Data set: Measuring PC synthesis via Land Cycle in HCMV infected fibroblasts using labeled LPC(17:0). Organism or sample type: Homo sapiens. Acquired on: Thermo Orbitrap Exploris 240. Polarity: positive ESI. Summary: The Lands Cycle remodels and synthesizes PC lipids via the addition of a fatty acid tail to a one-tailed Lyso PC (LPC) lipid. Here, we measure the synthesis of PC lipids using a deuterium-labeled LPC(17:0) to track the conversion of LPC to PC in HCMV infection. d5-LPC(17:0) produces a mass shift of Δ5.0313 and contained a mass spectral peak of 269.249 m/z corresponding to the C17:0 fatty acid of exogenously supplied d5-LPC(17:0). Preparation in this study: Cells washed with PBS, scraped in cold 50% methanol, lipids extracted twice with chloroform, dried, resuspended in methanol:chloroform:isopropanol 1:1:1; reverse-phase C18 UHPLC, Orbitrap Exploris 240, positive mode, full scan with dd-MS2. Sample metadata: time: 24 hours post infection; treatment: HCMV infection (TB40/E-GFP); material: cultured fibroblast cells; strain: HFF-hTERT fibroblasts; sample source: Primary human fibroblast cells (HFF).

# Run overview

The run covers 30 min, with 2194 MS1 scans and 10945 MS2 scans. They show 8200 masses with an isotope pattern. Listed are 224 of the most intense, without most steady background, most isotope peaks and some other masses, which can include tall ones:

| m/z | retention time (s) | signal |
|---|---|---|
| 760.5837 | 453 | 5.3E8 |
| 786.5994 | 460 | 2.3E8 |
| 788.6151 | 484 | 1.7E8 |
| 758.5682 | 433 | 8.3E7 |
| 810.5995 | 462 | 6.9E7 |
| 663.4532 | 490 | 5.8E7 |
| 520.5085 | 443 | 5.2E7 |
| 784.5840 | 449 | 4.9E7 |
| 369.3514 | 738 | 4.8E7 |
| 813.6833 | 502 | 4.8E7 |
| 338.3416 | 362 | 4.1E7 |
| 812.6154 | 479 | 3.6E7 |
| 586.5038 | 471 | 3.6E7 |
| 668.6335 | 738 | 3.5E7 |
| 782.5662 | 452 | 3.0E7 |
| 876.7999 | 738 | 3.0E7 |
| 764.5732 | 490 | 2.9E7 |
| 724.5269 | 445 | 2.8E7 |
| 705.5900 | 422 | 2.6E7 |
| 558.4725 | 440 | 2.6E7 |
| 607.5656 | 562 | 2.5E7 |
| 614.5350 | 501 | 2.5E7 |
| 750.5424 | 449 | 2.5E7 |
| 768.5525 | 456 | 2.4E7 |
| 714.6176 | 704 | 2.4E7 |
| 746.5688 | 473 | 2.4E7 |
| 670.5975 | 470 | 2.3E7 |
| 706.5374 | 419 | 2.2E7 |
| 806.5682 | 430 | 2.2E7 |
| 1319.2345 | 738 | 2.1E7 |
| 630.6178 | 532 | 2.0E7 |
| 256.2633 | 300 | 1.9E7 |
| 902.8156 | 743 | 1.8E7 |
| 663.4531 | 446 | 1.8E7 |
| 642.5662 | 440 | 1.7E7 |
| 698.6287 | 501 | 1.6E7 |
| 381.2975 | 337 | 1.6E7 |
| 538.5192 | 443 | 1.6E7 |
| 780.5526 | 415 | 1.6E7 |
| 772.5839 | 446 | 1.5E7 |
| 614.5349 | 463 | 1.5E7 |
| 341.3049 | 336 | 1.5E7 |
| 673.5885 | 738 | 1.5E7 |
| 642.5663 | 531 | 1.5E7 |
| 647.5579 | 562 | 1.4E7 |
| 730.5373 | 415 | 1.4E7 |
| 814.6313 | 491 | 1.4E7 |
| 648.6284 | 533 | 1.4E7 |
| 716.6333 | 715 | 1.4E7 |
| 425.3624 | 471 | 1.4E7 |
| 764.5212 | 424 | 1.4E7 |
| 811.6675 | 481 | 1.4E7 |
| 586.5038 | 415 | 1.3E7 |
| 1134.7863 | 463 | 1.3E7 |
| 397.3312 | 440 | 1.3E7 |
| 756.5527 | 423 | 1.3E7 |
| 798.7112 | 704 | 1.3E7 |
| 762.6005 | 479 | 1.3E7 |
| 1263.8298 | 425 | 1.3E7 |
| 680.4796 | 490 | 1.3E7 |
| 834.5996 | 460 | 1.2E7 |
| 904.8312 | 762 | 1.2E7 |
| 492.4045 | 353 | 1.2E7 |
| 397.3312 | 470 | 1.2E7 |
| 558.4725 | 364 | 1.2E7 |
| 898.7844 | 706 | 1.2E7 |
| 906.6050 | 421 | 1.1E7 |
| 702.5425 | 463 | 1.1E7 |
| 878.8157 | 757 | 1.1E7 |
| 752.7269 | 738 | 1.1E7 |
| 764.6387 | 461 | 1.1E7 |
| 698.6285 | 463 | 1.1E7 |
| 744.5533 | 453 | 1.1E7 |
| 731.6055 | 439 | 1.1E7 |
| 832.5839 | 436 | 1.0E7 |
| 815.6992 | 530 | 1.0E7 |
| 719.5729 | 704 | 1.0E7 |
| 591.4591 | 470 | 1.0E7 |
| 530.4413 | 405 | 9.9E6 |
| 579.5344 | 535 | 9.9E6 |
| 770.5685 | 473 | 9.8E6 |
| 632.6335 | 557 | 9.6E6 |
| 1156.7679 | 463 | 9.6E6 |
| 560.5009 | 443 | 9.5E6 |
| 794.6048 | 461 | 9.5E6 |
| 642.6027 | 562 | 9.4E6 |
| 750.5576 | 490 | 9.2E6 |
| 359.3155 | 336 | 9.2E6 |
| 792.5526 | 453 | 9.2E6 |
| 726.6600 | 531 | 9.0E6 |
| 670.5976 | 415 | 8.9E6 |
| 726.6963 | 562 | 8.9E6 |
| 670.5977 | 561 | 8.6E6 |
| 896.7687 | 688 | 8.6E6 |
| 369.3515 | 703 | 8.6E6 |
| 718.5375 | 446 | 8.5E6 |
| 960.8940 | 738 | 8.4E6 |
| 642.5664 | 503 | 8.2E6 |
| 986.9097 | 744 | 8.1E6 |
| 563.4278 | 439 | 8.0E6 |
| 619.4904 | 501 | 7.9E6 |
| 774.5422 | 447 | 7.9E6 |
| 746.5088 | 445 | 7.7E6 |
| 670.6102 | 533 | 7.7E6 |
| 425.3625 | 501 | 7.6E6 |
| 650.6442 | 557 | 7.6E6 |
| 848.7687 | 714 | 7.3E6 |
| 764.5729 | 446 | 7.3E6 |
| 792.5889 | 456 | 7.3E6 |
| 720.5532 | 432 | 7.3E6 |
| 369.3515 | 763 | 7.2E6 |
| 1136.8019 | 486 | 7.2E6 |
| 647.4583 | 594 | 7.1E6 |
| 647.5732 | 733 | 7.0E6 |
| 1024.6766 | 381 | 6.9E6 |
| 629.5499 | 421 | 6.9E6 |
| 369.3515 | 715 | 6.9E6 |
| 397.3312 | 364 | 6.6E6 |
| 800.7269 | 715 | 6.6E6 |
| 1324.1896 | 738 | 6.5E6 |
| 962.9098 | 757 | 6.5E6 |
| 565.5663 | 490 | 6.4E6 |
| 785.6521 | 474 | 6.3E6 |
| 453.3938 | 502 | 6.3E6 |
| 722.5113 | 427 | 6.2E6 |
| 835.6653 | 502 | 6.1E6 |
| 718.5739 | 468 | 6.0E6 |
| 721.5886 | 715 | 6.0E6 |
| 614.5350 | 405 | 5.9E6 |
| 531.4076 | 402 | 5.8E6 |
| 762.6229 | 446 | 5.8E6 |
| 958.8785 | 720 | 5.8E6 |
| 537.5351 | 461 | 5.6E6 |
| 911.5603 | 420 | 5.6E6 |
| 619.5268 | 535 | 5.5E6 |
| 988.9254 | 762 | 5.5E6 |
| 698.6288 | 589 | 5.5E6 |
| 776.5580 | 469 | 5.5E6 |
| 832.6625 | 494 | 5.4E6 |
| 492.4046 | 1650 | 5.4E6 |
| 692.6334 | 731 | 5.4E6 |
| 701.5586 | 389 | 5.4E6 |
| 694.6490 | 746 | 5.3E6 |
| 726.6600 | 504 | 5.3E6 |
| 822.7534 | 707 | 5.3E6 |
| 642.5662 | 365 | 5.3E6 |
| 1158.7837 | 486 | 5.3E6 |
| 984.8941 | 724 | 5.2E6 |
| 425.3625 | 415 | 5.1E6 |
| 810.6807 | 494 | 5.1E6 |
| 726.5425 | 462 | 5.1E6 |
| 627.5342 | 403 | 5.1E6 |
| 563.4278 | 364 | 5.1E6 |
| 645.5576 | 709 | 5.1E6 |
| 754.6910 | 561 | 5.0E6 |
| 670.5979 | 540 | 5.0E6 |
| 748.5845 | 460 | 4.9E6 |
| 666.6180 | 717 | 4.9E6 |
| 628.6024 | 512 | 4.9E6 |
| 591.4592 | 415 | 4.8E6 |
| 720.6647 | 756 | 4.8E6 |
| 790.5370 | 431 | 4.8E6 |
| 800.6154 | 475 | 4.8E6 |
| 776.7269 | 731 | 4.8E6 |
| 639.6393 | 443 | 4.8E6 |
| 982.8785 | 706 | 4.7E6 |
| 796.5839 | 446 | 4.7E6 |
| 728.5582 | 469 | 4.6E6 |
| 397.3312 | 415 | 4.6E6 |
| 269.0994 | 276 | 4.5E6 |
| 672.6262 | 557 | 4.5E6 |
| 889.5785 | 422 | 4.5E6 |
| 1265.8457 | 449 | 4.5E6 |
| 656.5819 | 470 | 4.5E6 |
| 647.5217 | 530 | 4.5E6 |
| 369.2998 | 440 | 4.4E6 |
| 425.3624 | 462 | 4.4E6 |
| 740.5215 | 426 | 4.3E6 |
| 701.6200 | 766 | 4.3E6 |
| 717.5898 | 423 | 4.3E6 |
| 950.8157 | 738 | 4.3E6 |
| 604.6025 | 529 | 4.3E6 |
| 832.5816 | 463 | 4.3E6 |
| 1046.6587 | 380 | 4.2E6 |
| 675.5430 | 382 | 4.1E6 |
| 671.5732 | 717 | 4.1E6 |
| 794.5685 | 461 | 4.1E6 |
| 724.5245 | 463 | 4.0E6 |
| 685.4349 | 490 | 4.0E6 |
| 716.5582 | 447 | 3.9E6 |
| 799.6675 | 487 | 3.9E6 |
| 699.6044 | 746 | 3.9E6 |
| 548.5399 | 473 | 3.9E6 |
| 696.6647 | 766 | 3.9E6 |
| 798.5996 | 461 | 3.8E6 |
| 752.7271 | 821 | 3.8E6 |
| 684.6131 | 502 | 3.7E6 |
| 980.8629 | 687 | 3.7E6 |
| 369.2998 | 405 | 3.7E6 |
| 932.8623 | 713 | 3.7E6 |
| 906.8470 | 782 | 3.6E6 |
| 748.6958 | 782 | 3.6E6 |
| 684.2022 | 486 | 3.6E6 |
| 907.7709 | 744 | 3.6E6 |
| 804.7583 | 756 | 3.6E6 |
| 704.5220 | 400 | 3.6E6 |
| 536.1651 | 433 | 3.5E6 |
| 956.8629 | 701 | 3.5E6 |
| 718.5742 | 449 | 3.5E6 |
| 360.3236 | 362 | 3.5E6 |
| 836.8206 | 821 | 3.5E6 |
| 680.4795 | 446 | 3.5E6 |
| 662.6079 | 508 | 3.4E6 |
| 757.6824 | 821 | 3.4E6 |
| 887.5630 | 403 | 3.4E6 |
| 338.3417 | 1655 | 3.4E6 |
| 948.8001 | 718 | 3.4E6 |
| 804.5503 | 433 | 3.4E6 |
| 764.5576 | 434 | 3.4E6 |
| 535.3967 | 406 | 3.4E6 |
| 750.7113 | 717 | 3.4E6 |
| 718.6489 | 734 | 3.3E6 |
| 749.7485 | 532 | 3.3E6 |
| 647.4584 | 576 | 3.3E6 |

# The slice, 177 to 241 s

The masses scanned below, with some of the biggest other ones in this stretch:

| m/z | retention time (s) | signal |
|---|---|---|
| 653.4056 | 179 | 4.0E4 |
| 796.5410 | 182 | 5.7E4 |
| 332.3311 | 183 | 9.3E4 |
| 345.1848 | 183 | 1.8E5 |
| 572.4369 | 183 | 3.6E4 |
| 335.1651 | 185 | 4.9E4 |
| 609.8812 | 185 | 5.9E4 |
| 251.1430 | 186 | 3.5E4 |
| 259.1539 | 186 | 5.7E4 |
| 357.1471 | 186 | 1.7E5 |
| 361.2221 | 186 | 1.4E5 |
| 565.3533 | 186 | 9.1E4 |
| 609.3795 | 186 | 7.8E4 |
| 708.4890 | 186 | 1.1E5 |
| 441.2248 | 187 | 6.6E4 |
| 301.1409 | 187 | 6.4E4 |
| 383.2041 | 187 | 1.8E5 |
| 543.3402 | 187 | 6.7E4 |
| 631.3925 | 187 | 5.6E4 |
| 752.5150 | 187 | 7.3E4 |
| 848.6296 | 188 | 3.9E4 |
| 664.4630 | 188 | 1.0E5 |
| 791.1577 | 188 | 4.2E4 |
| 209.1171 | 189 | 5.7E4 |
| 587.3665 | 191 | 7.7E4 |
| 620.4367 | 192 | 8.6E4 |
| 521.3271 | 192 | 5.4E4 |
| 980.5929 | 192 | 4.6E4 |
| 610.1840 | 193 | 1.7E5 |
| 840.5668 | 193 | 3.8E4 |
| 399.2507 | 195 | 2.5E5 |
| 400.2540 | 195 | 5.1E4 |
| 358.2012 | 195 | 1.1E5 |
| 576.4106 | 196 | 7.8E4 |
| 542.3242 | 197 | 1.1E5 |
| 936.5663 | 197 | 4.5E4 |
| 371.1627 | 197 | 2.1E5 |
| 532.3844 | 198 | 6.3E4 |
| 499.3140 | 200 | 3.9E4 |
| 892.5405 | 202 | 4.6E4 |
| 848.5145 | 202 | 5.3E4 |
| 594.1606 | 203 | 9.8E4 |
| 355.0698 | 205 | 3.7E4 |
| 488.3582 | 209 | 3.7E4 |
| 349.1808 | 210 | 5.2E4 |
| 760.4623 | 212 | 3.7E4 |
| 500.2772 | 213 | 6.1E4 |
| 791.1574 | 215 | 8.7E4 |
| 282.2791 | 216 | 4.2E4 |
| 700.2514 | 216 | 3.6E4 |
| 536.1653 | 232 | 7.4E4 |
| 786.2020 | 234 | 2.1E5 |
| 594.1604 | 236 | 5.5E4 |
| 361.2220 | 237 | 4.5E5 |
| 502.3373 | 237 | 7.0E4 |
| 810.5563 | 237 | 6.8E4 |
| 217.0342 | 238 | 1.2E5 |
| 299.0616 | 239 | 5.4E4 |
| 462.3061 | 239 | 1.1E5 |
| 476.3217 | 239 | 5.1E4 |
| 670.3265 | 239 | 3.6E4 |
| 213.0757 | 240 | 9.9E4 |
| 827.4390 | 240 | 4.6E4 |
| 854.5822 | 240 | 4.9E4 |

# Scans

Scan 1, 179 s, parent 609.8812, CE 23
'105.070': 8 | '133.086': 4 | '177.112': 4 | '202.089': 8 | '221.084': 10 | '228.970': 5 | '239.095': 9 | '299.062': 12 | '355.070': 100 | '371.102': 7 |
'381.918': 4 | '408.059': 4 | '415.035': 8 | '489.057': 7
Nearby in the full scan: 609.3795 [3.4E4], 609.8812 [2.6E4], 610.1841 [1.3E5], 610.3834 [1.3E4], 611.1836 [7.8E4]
Likely siloxane background ion. Estimated probability 0.95. The spectrum may be mixed.

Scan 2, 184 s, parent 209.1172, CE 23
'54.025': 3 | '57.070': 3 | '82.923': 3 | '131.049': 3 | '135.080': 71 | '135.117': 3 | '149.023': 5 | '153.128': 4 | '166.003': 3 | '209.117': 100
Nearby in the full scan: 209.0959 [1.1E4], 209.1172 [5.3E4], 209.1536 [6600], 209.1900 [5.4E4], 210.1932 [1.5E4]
Tentative composition C12H17O3+. Estimated probability 0.83. The spectrum may be mixed.
Assigned peaks: 209.117 = C12H17O3+ precursor; 153.128 = C10H17O+ (loss of C2O2); 135.117 = C10H15+ (loss of C2H2O3); 135.080 = C9H11O+ (loss of C3H6O2)

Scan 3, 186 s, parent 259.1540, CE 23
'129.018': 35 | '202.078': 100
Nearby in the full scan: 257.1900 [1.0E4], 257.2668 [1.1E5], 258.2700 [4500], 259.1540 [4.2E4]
Composition C13H23O5+; not identified further. A better scan would help confirm this.

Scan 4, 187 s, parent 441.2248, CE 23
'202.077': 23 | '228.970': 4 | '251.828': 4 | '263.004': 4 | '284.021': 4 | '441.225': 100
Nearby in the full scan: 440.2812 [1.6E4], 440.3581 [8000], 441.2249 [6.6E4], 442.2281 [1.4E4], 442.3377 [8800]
Tentative composition C24H34NaO6+. A better scan would help confirm this. Estimated probability 0.83.
Assigned peaks: 441.225 = C24H34NaO6+ precursor; 202.077 = C16H10+•
Chance of each structure for C24H34O6 [M+Na]+: COCC(Cc1ccc(OC)c(OC)c1)C(COC)Cc1ccc(OC)c(OC)c1 0.24; none of these 0.76

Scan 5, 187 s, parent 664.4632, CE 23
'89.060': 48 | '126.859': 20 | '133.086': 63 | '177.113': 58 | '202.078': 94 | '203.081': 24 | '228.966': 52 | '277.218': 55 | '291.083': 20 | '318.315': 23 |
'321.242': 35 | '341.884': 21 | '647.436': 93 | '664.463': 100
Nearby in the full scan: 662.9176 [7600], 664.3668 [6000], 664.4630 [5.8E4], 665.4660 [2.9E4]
Composition C34H66NO11+; not identified further. Estimated probability 0.95. Class: Benzene and substituted derivatives.
Assigned peaks: 664.463 = C34H66NO11+ precursor; 647.436 = C34H63O11+ (loss of NH3); 321.242 = C20H33O3+; 318.315 = C22H40N+; 202.078 = C16H10+•; 177.113 = C8H17O4+; 133.086 = C6H13O3+; 89.060 = C4H9O2+

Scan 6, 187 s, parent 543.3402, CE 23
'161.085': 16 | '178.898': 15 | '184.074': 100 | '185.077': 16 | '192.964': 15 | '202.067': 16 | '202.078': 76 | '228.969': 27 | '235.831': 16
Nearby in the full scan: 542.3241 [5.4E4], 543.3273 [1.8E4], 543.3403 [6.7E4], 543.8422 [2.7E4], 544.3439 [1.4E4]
Candidate ion formulas, none certain: C24H52N2O9P+, score 0.09. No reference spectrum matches.

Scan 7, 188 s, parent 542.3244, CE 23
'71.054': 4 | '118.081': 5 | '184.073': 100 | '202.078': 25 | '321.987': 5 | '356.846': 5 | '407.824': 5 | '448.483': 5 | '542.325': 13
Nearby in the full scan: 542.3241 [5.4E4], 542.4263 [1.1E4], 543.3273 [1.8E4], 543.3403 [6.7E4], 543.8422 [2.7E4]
A weak lead: LPC 20:5, C28H48NO7P, [M+H]+. A better scan would help confirm this. Estimated probability 0.58.
Assigned peaks: 542.325 = C28H49NO7P+ precursor; 184.073 = C5H15NO4P+

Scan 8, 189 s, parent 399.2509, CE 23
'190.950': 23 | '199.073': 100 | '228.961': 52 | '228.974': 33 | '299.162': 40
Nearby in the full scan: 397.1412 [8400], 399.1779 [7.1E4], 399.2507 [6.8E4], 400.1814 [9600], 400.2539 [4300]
Tentatively Tri(butoxyethyl)phosphate, CCCCOCCOP(=O)(OCCOCCCC)OCCOCCCC (C18H39O7P, [M+H]+). A better scan would help confirm this. Estimated probability 0.61. The spectrum may be mixed.
Assigned peaks: 299.162 = C12H28O6P+; 199.073 = C6H16O5P+
Chance of each structure for C18H39O7P [M+H]+: Tri(butoxyethyl)phosphate, CCCCOCCOP(=O)(OCCOCCCC)OCCOCCCC 0.61; tris[1-(2-methylpropoxy)ethyl] phosphate, CC(C)COC(C)OP(=O)(OC(C)OCC(C)C)OC(C)OCC(C)C 0.05; tris(1-propoxypropyl) phosphate, CCCOC(CC)OP(=O)(OC(CC)OCCC)OC(CC)OCCC 0.03; none of these 0.31

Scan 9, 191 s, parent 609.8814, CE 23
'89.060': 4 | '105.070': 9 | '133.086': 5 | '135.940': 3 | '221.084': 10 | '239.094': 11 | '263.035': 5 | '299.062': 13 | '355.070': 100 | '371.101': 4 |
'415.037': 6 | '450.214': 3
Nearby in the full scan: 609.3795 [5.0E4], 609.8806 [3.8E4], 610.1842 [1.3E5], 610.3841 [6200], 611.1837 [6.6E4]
Likely siloxane background ion. Estimated probability 0.95. The spectrum may be mixed.

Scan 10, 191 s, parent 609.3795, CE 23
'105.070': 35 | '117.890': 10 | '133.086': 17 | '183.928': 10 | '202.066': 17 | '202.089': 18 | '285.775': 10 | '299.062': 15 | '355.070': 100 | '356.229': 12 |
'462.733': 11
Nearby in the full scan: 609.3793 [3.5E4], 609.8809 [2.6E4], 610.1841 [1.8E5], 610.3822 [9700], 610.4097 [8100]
Likely siloxane background ion. A better scan would help confirm this. Estimated probability 0.93. The spectrum may be mixed.

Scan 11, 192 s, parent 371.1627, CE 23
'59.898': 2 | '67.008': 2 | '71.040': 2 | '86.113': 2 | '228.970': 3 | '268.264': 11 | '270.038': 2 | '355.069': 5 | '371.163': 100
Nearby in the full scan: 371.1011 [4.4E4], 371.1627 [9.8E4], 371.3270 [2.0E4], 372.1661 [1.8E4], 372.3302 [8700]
Likely siloxane background ion. A better scan would help confirm this. Estimated probability 0.93.

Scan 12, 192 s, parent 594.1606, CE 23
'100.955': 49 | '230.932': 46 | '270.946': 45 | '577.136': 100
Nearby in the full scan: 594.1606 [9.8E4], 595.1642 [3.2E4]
Tentative composition C30H28NO12+. A better scan would help confirm this. Some main peaks are unassigned, so the spectrum may be mixed.

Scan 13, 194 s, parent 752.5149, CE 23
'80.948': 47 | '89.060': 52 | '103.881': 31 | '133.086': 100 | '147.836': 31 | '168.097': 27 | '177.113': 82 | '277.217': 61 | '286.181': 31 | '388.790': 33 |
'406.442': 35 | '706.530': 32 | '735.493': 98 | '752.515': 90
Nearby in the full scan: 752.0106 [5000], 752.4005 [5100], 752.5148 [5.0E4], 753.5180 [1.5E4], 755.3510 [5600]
Composition C38H74NO13+; not identified further.

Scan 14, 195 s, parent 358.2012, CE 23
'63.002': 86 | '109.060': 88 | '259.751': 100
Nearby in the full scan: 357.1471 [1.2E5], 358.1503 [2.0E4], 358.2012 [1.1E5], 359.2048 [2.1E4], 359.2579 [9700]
Tentative composition C21H28NO4+. A better scan would help confirm this.

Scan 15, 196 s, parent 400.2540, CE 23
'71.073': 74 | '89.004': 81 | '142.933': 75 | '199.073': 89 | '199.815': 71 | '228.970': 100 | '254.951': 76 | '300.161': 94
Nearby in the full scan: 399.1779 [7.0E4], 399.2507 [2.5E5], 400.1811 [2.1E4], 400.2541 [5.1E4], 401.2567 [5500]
Composition C18H40O7P+; not identified further. What was isolated is the M+1 isotope of that ion.

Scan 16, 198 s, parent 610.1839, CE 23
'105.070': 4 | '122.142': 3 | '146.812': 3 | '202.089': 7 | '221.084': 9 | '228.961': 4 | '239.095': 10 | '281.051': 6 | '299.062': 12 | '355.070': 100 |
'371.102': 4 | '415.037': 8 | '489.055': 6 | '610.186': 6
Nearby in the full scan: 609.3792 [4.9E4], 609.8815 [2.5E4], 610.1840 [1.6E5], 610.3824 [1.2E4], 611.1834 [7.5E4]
Likely siloxane background ion. Estimated probability 0.95.

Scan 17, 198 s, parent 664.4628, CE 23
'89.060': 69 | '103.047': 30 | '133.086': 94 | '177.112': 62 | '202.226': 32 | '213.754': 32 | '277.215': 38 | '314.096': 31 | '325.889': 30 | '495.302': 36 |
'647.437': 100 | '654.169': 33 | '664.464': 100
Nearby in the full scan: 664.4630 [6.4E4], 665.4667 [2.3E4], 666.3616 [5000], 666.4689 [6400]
Tentatively Oxtoxynol-10, CC(C)(C)CC(C)(C)c1ccc(OCCOCCOCCOCCOCCOCCOCCOCCOCCOCCO)cc1 (C34H62O11, [M+NH4]+). Estimated probability 0.56. Class: Benzene and substituted derivatives. A better scan would help confirm this.
Assigned peaks: 664.464 = C34H66NO11+ precursor; 647.437 = C34H63O11+ (loss of NH3); 277.215 = C18H29O2+; 177.112 = C8H17O4+; 133.086 = C6H13O3+; 89.060 = C4H9O2+
Chance of each structure for C34H62O11 [M+NH4]+: Oxtoxynol-10, CC(C)(C)CC(C)(C)c1ccc(OCCOCCOCCOCCOCCOCCOCCOCCOCCOCCO)cc1 0.56; CCCCCCCCc1ccc(OCCOCCOCCOCCOCCOCCOCCOCCOCCOCCO)cc1 0.06; CCCCCC(C)(C)c1ccc(OCCOCCOCCOCCOCCOCCOCCOCCOCCOCCO)cc1 0.04; CC(C)(C)c1ccc(OCCOCCOCCOCCOCCOCCOCCOCCOCCOCCO)c(C(C)(C)C)c1 0.03; none of these 0.31

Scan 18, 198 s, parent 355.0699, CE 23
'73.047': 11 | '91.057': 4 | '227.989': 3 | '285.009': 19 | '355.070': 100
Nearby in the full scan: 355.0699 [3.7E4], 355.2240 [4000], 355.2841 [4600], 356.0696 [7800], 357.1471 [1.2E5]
Likely siloxane background ion. Estimated probability 0.95.

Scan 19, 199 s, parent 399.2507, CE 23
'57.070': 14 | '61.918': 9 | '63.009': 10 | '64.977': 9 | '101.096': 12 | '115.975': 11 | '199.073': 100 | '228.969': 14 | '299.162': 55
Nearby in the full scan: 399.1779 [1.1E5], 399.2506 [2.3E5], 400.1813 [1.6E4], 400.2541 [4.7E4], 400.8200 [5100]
Likely Tri(butoxyethyl)phosphate, CCCCOCCOP(=O)(OCCOCCCC)OCCOCCCC (C18H39O7P, [M+H]+). Estimated probability 0.86.
Assigned peaks: 299.162 = C12H28O6P+ (piece *OP(=O)(OCCOCCCC)OCCOCCCC); 199.073 = C6H16O5P+; 101.096 = C6H13O+ (piece *CCOCCCC); 57.070 = C4H9+ (piece *CCCC)
Chance of each structure for C18H39O7P [M+H]+: Tri(butoxyethyl)phosphate, CCCCOCCOP(=O)(OCCOCCCC)OCCOCCCC 0.86; none of these 0.14

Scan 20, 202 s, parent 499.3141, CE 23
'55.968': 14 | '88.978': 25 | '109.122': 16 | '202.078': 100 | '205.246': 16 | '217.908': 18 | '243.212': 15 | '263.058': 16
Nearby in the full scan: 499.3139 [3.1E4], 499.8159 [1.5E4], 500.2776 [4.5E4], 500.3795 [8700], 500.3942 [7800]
Candidate ion formulas, none certain: C22H48N2O8P+, score 0.26. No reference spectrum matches.

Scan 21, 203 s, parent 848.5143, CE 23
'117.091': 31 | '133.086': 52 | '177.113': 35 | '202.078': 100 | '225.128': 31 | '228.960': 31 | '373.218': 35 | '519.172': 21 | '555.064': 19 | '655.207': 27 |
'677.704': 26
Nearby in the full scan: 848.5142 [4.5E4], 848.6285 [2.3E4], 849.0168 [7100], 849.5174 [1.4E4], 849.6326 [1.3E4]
Formula: undetermined. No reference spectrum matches.

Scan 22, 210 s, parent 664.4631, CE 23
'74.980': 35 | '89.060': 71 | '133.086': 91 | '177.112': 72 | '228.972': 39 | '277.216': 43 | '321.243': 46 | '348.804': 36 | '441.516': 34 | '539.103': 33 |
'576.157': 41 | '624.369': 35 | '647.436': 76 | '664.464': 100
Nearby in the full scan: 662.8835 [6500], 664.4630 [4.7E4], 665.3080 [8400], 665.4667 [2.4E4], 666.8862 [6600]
Composition C34H66NO11+; not identified further. Estimated probability 0.97. Class: Benzene and substituted derivatives. A better scan would help confirm this.
Assigned peaks: 664.464 = C34H66NO11+ precursor; 647.436 = C34H63O11+ (loss of NH3); 321.243 = C20H33O3+; 277.216 = C18H29O2+; 177.112 = C8H17O4+; 133.086 = C6H13O3+; 89.060 = C4H9O2+

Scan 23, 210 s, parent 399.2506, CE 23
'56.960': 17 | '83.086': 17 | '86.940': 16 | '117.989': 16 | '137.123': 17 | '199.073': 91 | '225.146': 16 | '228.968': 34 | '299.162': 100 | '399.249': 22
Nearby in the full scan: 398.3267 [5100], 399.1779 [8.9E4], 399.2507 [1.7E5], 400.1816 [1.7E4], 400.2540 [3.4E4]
Tentatively Tri(butoxyethyl)phosphate, CCCCOCCOP(=O)(OCCOCCCC)OCCOCCCC (C18H39O7P, [M+H]+). Estimated probability 0.61.
Assigned peaks: 399.249 = C18H40O7P+ precursor; 299.162 = C12H28O6P+; 199.073 = C6H16O5P+; 83.086 = C6H11+
Chance of each structure for C18H39O7P [M+H]+: Tri(butoxyethyl)phosphate, CCCCOCCOP(=O)(OCCOCCCC)OCCOCCCC 0.81; tris[1-(2-methylpropoxy)ethyl] phosphate, CC(C)COC(C)OP(=O)(OC(C)OCC(C)C)OC(C)OCC(C)C 0.06; none of these 0.13

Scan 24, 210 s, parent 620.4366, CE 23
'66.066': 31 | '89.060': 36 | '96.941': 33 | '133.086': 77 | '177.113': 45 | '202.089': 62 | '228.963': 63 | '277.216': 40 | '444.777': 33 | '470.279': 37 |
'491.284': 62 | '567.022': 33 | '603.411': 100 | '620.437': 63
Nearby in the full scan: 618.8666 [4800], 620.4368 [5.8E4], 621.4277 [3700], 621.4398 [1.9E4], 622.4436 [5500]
Tentative composition C32H62NO10+. Estimated probability 0.59.
Assigned peaks: 620.437 = C32H62NO10+ precursor; 603.411 = C32H59O10+ (loss of NH3); 491.284 = C24H43O10+; 277.216 = C18H29O2+; 177.113 = C8H17O4+; 133.086 = C6H13O3+; 89.060 = C4H9O2+
Chance of each structure for C32H58O10 [M+NH4]+: CCCCCCCCc1ccc(OCCOCCOCCOCCOCCOCCOCCOCCOCCO)cc1 0.34; none of these 0.66

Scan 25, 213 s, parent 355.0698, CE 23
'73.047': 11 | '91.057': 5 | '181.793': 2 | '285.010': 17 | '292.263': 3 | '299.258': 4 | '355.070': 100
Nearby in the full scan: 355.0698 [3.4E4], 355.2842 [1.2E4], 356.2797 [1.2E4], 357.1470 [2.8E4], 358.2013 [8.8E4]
Likely siloxane background ion. Estimated probability 0.95.

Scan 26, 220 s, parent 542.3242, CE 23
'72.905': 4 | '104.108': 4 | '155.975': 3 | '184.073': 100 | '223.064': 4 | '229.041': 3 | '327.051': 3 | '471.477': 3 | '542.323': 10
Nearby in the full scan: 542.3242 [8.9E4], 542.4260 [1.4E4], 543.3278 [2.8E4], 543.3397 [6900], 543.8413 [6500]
Level 3: LPC 20:5 | C28H48NO7P | [M+H]+.
Assigned peaks: 542.323 = C28H49NO7P+ precursor; 184.073 = C5H15NO4P+

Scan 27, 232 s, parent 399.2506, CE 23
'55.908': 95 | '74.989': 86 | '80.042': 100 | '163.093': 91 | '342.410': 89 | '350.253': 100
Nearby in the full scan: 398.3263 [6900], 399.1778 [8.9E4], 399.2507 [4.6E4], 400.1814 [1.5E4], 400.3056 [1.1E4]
Composition C18H40O7P+; not identified further. A better scan would help confirm this. The spectrum may be mixed.

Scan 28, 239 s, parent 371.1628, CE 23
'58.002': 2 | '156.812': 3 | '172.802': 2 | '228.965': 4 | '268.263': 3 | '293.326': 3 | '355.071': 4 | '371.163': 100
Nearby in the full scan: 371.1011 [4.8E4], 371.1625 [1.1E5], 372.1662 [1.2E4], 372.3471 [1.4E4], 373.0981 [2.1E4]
Likely siloxane background ion. A better scan would help confirm this. Estimated probability 0.93.

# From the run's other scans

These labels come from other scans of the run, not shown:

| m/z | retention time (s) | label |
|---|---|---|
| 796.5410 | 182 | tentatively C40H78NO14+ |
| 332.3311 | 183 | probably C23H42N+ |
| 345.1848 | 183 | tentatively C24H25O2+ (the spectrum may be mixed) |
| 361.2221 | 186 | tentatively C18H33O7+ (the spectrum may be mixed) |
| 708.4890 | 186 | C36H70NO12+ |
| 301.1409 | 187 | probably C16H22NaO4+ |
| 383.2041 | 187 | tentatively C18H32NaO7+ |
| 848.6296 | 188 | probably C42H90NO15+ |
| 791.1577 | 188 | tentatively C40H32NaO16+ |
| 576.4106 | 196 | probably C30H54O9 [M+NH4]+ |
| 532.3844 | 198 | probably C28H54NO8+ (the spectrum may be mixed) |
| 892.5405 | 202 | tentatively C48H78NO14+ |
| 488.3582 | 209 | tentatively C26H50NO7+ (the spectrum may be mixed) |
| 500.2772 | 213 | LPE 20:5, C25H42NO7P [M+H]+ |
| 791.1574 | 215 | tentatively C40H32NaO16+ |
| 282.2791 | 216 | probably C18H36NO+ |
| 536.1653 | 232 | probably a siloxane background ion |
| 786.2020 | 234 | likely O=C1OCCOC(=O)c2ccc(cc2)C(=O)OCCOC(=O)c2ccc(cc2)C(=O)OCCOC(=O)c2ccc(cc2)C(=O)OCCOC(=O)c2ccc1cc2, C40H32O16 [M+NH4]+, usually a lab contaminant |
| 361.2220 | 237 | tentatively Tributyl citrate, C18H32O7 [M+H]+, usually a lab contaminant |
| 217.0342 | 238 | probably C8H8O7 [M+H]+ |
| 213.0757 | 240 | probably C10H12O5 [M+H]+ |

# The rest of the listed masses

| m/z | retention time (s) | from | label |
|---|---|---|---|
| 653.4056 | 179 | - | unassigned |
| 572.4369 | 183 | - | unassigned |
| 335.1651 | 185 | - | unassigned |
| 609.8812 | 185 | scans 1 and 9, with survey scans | probably an isotope peak of 609.3795 |
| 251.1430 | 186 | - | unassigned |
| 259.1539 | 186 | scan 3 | probably C13H23O5+ |
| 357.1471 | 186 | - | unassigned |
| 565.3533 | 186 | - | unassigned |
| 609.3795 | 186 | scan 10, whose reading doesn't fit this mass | unassigned |
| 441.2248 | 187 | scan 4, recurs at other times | tentatively C24H34NaO6+ (perhaps background, or a peak's tail) |
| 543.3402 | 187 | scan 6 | unassigned |
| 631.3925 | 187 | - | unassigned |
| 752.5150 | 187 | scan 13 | probably C38H74NO13+ |
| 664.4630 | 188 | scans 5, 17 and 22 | tentatively Oxtoxynol-10, C34H62O11 [M+NH4]+, usually a lab contaminant |
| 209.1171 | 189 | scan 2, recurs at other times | tentatively C12H17O3+ (the spectrum may be mixed) (perhaps background, or a peak's tail) |
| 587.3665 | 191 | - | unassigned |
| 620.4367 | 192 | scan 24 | tentatively C32H62NO10+ |
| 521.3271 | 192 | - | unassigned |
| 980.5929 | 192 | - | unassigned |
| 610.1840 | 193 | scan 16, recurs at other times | probably a siloxane background ion (perhaps background, or a peak's tail) |
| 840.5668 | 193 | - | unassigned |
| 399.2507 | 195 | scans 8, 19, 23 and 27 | likely Tri(butoxyethyl)phosphate, C18H39O7P [M+H]+, usually a lab contaminant |
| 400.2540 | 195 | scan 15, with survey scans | probably an isotope peak of 399.2507 |
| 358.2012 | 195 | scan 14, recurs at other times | tentatively C21H28NO4+ (perhaps background, or a peak's tail) |
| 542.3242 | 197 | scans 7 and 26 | LPC 20:5, C28H48NO7P [M+H]+ |
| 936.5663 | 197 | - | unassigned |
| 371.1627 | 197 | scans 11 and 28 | probably a siloxane background ion |
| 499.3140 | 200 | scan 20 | unassigned |
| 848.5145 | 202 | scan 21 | unassigned |
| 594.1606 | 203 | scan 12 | tentatively C30H28NO12+ (the spectrum may be mixed) |
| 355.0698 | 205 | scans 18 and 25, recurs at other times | probably a siloxane background ion (perhaps background, or a peak's tail) |
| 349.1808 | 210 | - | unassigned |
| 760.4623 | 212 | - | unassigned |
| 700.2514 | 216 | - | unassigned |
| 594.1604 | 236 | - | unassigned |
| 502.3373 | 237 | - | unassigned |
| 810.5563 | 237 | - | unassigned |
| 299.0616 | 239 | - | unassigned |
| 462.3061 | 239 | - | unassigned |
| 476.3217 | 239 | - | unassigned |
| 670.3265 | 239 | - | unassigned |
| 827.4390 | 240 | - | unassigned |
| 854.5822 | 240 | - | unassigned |